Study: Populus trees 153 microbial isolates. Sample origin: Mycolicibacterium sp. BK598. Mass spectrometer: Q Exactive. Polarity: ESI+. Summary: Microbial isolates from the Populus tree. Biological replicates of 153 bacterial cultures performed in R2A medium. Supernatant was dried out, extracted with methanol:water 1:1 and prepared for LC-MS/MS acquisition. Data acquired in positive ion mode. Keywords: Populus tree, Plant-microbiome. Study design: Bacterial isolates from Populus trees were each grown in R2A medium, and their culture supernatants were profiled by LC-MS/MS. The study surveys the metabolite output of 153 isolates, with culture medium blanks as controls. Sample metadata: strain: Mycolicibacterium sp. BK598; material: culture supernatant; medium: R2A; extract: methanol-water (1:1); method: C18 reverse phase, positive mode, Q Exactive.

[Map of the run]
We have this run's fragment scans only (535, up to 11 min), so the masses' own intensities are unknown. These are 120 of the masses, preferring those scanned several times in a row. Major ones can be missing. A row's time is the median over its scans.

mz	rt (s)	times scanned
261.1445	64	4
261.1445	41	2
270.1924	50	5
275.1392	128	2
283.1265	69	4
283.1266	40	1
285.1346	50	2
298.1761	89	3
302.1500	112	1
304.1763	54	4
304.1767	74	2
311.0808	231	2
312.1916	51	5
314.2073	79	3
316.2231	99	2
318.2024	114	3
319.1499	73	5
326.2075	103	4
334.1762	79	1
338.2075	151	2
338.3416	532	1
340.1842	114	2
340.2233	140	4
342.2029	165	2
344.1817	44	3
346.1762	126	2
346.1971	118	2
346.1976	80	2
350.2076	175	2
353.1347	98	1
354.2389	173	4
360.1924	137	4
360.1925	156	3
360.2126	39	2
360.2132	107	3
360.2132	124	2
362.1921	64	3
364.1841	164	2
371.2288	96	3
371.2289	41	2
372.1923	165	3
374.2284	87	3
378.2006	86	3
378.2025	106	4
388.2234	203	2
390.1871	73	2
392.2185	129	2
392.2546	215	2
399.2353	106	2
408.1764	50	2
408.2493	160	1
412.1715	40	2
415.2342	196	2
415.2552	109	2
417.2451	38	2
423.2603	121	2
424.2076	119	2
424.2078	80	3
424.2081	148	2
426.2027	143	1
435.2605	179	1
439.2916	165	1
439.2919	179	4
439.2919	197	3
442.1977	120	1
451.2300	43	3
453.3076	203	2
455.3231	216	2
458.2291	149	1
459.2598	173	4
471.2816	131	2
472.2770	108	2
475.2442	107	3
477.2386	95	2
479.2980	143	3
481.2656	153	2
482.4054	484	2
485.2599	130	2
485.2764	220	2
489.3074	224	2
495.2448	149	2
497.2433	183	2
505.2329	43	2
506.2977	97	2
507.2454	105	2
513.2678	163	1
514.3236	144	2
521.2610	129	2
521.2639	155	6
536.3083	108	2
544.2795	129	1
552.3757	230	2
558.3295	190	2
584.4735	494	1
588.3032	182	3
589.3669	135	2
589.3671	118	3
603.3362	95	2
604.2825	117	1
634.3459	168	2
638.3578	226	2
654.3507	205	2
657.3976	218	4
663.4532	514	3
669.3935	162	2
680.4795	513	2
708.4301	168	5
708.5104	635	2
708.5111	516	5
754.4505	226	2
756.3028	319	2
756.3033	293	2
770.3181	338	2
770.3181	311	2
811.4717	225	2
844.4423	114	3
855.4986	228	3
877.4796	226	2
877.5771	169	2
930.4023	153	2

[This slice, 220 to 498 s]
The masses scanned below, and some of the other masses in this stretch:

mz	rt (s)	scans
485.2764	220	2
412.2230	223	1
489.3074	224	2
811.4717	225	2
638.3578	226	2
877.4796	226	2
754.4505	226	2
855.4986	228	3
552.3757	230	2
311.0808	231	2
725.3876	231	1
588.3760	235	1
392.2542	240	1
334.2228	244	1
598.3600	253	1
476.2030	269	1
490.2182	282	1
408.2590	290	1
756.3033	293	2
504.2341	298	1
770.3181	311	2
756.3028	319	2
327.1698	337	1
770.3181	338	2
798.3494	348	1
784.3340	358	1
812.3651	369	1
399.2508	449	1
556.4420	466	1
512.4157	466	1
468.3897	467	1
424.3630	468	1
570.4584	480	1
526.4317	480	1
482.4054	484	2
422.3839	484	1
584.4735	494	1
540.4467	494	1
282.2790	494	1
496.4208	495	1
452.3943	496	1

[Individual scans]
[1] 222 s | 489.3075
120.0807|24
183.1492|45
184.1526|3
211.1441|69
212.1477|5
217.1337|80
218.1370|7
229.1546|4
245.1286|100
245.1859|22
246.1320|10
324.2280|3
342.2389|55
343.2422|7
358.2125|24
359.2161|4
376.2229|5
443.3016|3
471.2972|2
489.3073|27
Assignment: Ion C26H41N4O5+, likely [M+H]+ of C26H40N4O5; structure open.
Assigned peaks: 120.0807 C8H10N+; 183.1492 C10H19N2O+; 211.1441 C11H19N2O2+; 217.1337 C13H17N2O+; 245.1286 C14H17N2O2+; 245.1859 C12H25N2O3+; 342.2389 C17H32N3O4+ (C9H9NO lost); 358.2125 C20H28N3O3+ (C6H13NO2 lost); 376.2229 C20H30N3O4+ (C6H11NO lost); 489.3073 C26H41N4O5+ (precursor)

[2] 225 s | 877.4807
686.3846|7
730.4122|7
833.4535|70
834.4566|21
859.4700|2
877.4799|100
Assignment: Ion C43H66N8NaO10+, likely [M+Na]+ of C43H66N8O10; structure open.
Assigned peaks: 686.3846 C32H53N7NaO8+ (C11H13NO2 lost); 877.4799 C43H66N8NaO10+ (precursor)

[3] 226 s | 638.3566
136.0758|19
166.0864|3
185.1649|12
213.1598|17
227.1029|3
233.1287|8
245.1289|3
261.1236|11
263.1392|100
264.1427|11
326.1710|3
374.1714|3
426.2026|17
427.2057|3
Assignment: Ion C34H48N5O7+, likely [M+H]+ of C34H47N5O7; structure open. Class: Polypeptides.
Assigned peaks: 136.0758 C8H10NO+; 185.1649 C10H21N2O+; 213.1598 C11H21N2O2+; 233.1287 C13H17N2O2+; 261.1236 C14H17N2O3+; 263.1392 C14H19N2O3+; 426.2026 C23H28N3O5+

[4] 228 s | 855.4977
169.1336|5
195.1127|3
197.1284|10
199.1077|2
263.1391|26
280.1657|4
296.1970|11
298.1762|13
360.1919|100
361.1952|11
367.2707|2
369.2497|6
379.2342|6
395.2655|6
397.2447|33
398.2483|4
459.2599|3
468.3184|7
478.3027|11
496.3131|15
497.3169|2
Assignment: Comes out with scan 2, and together they fit one molecule, C43H66N8O10, as [M+Na]+ there and [M+H]+ here. Tentatively CC(C)C(NC(=O)C(NC(=O)C1CCCN1C(=O)C(N)C(C)O)C(C)C)C(=O)NC(C(=O)N1CCCC1C(=O)N1CCCC1C(=O)NC(Cc1ccccc1)C(=O)O)C(C)C or a related isomer (C43H66N8O10, [M+H]+). Class: Polypeptides.
Assigned peaks: 169.1336 C9H17N2O+; 197.1284 C10H17N2O2+; 263.1391 C14H19N2O3+; 280.1657 C14H22N3O3+; 296.1970 C15H26N3O3+; 298.1762 C14H24N3O4+; 360.1919 C19H26N3O4+

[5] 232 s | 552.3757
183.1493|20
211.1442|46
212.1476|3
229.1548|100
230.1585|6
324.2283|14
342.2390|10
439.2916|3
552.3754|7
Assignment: Ion C28H50N5O6+, likely [M+H]+ of C28H49N5O6; structure open. Class: Carboxylic acids and derivatives.
Possible structures for C28H49N5O6 [M+H]+ (probability): CC(C)CC(N)C(=O)N1CCCC1C(=O)NC(CC(C)C)C(=O)N1CCCC1C(=O)NC(CC(C)C)C(=O)O: 33%; CCC(C)C(N)C(=O)N1CCCC1C(=O)NC(C(=O)N1CCCC1C(=O)NC(C(=O)O)C(C)CC)C(C)CC (in silico): 10%; something else: 57%
Assigned peaks: 183.1493 C10H19N2O+; 211.1442 C11H19N2O2+; 229.1548 C11H21N2O3+; 324.2283 C17H30N3O3+; 342.2390 C17H32N3O4+; 552.3754 C28H50N5O6+ (precursor)

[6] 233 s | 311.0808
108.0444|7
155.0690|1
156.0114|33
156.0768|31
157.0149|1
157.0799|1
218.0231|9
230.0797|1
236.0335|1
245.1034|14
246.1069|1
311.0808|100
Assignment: Putatively Sulfadimethoxine (C12H14N4O4S, [M+H]+): COc1cc(NS(=O)(=O)c2ccc(N)cc2)nc(OC)n1.
Assigned peaks: 108.0444 C6H6NO+; 156.0114 C6H6NO2S+ (*S(=O)(=O)c1ccc(N)cc1); 156.0768 C6H10N3O2+ (*Nc1cc(OC)nc(OC)n1); 218.0231 C6H8N3O4S+ (*S(=O)(=O)Nc1cc(OC)nc(OC)n1); 245.1034 C12H13N4O2+ (H2O2S lost); 311.0808 C12H15N4O4S+ (precursor)

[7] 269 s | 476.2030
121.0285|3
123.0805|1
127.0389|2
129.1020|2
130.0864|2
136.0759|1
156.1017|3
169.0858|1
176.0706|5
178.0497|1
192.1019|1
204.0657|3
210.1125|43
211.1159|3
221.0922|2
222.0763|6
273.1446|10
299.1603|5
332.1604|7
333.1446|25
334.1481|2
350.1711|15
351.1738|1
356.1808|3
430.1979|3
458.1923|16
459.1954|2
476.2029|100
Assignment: Ion C23H30N3O8+, likely [M+H]+ of C23H29N3O8; structure open.
Possible structures for C23H29N3O8 [M+H]+ (probability): CC1OC(c2ccccc2O)=NC1C(=O)NC(CCCCNC(=O)C=CCCC(=O)O)C(=O)O (in silico): 17%; something else: 83%
Assigned peaks: 121.0285 C7H5O2+; 130.0864 C6H12NO2+; 156.1017 C8H14NO2+; 176.0706 C10H10NO2+; 204.0657 C11H10NO3+; 210.1125 C11H16NO3+; 221.0922 C11H13N2O3+; 222.0763 C11H12NO4+; 273.1446 C12H21N2O5+; 299.1603 C14H23N2O5+ (C9H7NO3 lost); 332.1604 C17H22N3O4+ (C6H8O4 lost); 333.1446 C17H21N2O5+ (C6H9NO3 lost); 350.1711 C17H24N3O5+ (C6H6O3 lost); 356.1808 C16H26N3O6+ (C7H4O2 lost); 430.1979 C22H28N3O6+ (CH2O2 lost); 458.1923 C23H28N3O7+ (H2O lost); 476.2029 C23H30N3O8+ (precursor)

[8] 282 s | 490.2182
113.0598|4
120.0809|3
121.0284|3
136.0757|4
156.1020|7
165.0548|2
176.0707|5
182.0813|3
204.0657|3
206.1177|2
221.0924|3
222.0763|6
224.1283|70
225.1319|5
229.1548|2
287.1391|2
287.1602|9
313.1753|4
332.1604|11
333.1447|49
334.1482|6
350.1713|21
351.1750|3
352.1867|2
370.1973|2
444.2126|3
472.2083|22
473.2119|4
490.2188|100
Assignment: Ion C24H32N3O8+, likely [M+H]+ of C24H31N3O8; structure open. Class: Carboxylic acids and derivatives.
Assigned peaks: 113.0598 C6H9O2+; 120.0809 C8H10N+; 136.0757 C8H10NO+; 156.1020 C8H14NO2+; 176.0707 C10H10NO2+; 182.0813 C9H12NO3+; 221.0924 C11H13N2O3+; 222.0763 C11H12NO4+; 224.1283 C12H18NO3+; 287.1602 C13H23N2O5+; 313.1753 C15H25N2O5+ (C9H7NO3 lost); 332.1604 C17H22N3O4+ (C7H10O4 lost); 333.1447 C17H21N2O5+ (C7H11NO3 lost); 350.1713 C17H24N3O5+ (C7H8O3 lost); 444.2126 C23H30N3O6+ (CH2O2 lost); 472.2083 C24H30N3O7+ (H2O lost); 490.2188 C24H32N3O8+ (precursor)

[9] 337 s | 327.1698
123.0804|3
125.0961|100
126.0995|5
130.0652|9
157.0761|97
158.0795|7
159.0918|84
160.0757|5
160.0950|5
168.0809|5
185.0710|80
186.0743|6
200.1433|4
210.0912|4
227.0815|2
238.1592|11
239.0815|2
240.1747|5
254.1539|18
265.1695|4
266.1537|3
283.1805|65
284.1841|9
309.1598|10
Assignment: Ion C19H23N2O3+, likely [M+H]+ of C19H22N2O3; structure open.
Assigned peaks: 125.0961 C8H13O+; 130.0652 C9H8N+ (C10H15NO3 lost); 157.0761 C10H9N2+ (C9H14O3 lost); 159.0918 C10H11N2+ (C9H12O3 lost); 160.0757 C10H10NO+ (C9H13NO2 lost); 168.0809 C12H10N+ (C7H13NO3 lost); 185.0710 C11H9N2O+ (C8H14O2 lost); 238.1592 C17H20N+ (C2H3NO3 lost); 240.1747 C17H22N+ (C2HNO3 lost); 254.1539 C17H20NO+ (C2H3NO2 lost); 283.1805 C18H23N2O+ (CO2 lost); 309.1598 C19H21N2O2+ (H2O lost)

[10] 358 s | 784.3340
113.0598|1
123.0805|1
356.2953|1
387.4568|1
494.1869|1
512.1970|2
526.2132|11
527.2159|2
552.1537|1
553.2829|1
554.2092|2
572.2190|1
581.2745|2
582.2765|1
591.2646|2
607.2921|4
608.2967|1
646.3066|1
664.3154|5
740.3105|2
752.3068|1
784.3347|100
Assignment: Fragments with one fitting formula: 123.0805 C8H11O+, 113.0598 C6H9O2+. Formula: undetermined. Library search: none.

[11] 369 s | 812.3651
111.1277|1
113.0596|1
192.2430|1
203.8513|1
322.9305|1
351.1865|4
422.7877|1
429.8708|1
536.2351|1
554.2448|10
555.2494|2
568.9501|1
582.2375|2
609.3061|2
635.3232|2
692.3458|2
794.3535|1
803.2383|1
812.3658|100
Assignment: Losses from the precursor: H2O to 794.3535. Fragments with one fitting formula: 113.0596 C6H9O2+. Formula: undetermined. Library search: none.

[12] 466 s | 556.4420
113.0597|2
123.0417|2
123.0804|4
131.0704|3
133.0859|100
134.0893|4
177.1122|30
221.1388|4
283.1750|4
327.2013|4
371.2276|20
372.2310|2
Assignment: Tentatively Octaethylene glycol monododecyl ether, CCCCCCCCCCCCOCCOCCOCCOCCOCCOCCOCCOCCO or a related isomer (C28H58O9, [M+NH4]+). Class: Organooxygen compounds.
Assigned peaks: 133.0859 C6H13O3+; 177.1122 C8H17O4+; 283.1750 C12H27O7+; 327.2013 C14H31O8+; 371.2276 C16H35O9+ (C12H27N lost)

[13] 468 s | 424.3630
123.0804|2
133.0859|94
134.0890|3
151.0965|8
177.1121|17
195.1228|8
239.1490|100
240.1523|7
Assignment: Likely Laureth-5, CCCCCCCCCCCCOCCOCCOCCOCCOCCO or a close isomer (C22H46O6, [M+NH4]+). Class: Organooxygen compounds.
Possible structures for C22H46O6 [M+NH4]+ (probability): Laureth-5, CCCCCCCCCCCCOCCOCCOCCOCCOCCO: 44%; CCCCCCCCCCC(C)OCCOCCOCCOCCOCCO: 17%; CCCCCCCCCC(CC)OCCOCCOCCOCCOCCO: 4%; CCCCCCCC(CCCC)OCCOCCOCCOCCOCCO: 3%; something else: 32%
Assigned peaks: 151.0965 C6H15O4+; 195.1228 C8H19O5+; 239.1490 C10H23O6+ (C12H27N lost)

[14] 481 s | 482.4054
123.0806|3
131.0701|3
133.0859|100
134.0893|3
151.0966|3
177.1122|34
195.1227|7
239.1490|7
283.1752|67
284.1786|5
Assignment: Ion C25H56NO7+, likely [M+NH4]+ of C25H52O7; structure open.
Possible structures for C25H52O7 [M+NH4]+ (probability): CCCCCCCCCCCCCOCCOCCOCCOCCOCCOCCO: 24%; CCCCCCCCCCCC(C)OCCOCCOCCOCCOCCOCCO (in silico): 8%; something else: 68%
Assigned peaks: 195.1227 C8H19O5+; 239.1490 C10H23O6+; 283.1752 C12H27O7+ (C13H29N lost)

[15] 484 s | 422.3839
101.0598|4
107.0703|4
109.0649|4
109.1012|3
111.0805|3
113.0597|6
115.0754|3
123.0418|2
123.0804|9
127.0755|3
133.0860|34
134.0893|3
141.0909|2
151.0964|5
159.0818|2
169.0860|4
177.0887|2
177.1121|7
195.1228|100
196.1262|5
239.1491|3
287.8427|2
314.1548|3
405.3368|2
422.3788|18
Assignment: Ion C23H52NO5+, likely [M+NH4]+ of C23H48O5; structure open.
Possible structures for C23H48O5 [M+NH4]+ (probability): 2-[2-[2-(2-pentadecoxyethoxy)ethoxy]ethoxy]ethanol, CCCCCCCCCCCCCCCOCCOCCOCCOCCO: 48%; something else: 52%
Assigned peaks: 113.0597 C6H9O2+; 123.0804 C8H11O+; 151.0964 C6H15O4+; 195.1228 C8H19O5+

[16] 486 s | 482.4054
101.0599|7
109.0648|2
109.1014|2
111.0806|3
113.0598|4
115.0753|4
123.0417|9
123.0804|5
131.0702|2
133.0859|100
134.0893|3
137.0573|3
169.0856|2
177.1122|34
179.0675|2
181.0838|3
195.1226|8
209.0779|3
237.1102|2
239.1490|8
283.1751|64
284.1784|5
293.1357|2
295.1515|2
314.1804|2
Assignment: Ion C25H56NO7+, likely [M+NH4]+ of C25H52O7; structure open.
Possible structures for C25H52O7 [M+NH4]+ (probability): CCCCCCCCCCCCCOCCOCCOCCOCCOCCOCCO: 24%; CCCCCCCCCCCC(C)OCCOCCOCCOCCOCCOCCO (in silico): 8%; something else: 68%
Assigned peaks: 101.0599 C5H9O2+; 113.0598 C6H9O2+; 123.0804 C8H11O+; 195.1226 C8H19O5+; 239.1490 C10H23O6+; 283.1751 C12H27O7+ (C13H29N lost)

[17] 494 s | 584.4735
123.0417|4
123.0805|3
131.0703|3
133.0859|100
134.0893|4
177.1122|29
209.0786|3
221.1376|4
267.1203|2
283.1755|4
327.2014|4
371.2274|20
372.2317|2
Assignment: Ion formula probably C30H66NO9+. Class: Organooxygen compounds.
Possible structures for C30H62O9 [M+NH4]+ (probability): CCCCCCCCCCCCCCOCCOCCOCCOCCOCCOCCOCCOCCO: 47%; something else: 53%
Assigned peaks: 133.0859 C6H13O3+; 177.1122 C8H17O4+; 221.1376 C10H21O5+; 283.1755 C12H27O7+; 371.2274 C16H35O9+

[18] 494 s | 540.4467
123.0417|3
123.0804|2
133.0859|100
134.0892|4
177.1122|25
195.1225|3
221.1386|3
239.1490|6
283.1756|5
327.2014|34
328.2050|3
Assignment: Tentatively CCCCCCCCCCCCCCOCCOCCOCCOCCOCCOCCOCCO or a related isomer (C28H58O8, [M+NH4]+). Class: Organooxygen compounds.
Assigned peaks: 239.1490 C10H23O6+; 283.1756 C12H27O7+; 327.2014 C14H31O8+

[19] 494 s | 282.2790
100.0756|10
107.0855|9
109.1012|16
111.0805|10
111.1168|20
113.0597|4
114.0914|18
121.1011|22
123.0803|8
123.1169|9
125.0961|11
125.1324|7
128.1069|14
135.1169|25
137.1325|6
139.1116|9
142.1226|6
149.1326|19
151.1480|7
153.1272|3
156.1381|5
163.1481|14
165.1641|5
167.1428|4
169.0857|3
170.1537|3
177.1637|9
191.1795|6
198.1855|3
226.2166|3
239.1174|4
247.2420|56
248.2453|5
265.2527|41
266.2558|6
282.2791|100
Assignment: Tentatively the lipid FA 18:1 amide (C18H35NO, [M+H]+).
Assigned peaks: 100.0756 C5H10NO+ (C13H26 lost); 107.0855 C8H11+; 109.1012 C8H13+ (C10H23NO lost); 111.0805 C7H11O+ (C11H25N lost); 111.1168 C8H15+ (C10H21NO lost); 114.0914 C6H12NO+ (C12H24 lost); 121.1011 C9H13+; 123.0803 C8H11O+; 123.1169 C9H15+ (C9H21NO lost); 125.0961 C8H13O+ (C10H23N lost); 125.1324 C9H17+ (C9H19NO lost); 128.1069 C7H14NO+ (C11H22 lost); 135.1169 C10H15+; 137.1325 C10H17+ (C8H19NO lost); 139.1116 C9H15O+ (C9H21N lost); 142.1226 C8H16NO+ (C10H20 lost); 149.1326 C11H17+; 151.1480 C11H19+ (C7H17NO lost); 153.1272 C10H17O+ (C8H19N lost); 156.1381 C9H18NO+ (C9H18 lost); 165.1641 C12H21+ (C6H15NO lost); 167.1428 C11H19O+ (C7H17N lost); 170.1537 C10H20NO+ (C8H16 lost); 198.1855 C12H24NO+ (C6H12 lost); 226.2166 C14H28NO+ (C4H8 lost); 247.2420 C18H31+ (H2O + NH3 lost); 265.2527 C18H33O+ (NH3 lost); 282.2791 C18H36NO+ (precursor)

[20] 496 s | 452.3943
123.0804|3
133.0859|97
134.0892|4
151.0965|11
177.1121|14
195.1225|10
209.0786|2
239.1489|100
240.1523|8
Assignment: Ion C24H54NO6+, likely [M+NH4]+ of C24H50O6; structure open. Class: Organooxygen compounds.
Assigned peaks: 151.0965 C6H15O4+; 195.1225 C8H19O5+; 239.1489 C10H23O6+

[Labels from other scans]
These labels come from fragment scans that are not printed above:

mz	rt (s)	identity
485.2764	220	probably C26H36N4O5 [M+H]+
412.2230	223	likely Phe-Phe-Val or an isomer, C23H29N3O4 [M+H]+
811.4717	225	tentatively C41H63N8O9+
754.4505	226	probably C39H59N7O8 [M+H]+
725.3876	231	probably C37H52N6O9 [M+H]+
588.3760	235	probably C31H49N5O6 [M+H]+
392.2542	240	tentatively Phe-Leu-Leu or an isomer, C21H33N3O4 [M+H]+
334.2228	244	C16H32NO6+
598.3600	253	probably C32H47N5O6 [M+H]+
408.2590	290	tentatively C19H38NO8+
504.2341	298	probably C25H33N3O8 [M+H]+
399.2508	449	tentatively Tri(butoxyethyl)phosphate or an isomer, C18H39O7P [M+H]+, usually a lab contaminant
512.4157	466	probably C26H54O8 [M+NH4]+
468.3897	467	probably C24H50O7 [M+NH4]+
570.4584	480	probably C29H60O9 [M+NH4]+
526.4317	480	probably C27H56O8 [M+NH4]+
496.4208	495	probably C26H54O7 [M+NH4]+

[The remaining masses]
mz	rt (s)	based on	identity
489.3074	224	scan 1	probably C26H40N4O5 [M+H]+
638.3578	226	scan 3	probably C34H47N5O7 [M+H]+
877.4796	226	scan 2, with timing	probably [M+Na]+ of the molecule that gives 855.4986 (C43H66N8O10)
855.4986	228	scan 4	tentatively CC(C)C(NC(=O)C(NC(=O)C1CCCN1C(=O)C(N)C(C)O)C(C)C)C(=O)NC(C(=O)N1CCCC1C(=O)N1CCCC1C(=O)NC(Cc1ccccc1)C(=O)O)C(C)C or an isomer, C43H66N8O10 [M+H]+
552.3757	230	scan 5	probably C28H49N5O6 [M+H]+
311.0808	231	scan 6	putatively Sulfadimethoxine, C12H14N4O4S [M+H]+, often an added standard
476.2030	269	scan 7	probably C23H29N3O8 [M+H]+
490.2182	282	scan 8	probably C24H31N3O8 [M+H]+
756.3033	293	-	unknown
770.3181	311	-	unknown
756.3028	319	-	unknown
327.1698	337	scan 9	probably C19H22N2O3 [M+H]+
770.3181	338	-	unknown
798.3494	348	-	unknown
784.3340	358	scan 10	unknown
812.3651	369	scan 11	unknown
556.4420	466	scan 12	tentatively Octaethylene glycol monododecyl ether or an isomer, C28H58O9 [M+NH4]+, usually a lab contaminant
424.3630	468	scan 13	likely Laureth-5 or an isomer, C22H46O6 [M+NH4]+, usually a lab contaminant
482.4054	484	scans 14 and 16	probably C25H52O7 [M+NH4]+
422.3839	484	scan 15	probably C23H48O5 [M+NH4]+
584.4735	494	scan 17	tentatively C30H66NO9+
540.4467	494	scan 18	tentatively CCCCCCCCCCCCCCOCCOCCOCCOCCOCCOCCOCCO or an isomer, C28H58O8 [M+NH4]+, usually a lab contaminant
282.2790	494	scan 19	tentatively FA 18:1 amide, C18H35NO [M+H]+, usually a lab contaminant
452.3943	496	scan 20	probably C24H50O6 [M+NH4]+

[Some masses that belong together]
- At 228 s, 2 masses probably come from one molecule, tentatively CC(C)C(NC(=O)C(NC(=O)C1CCCN1C(=O)C(N)C(C)O)C(C)C)C(=O)NC(C(=O)N1CCCC1C(=O)N1CCCC1C(=O)NC(Cc1ccccc1)C(=O)O)C(C)C or an isomer (C43H66N8O10): 855.4986 [M+H]+ and 877.4796 [M+Na]+.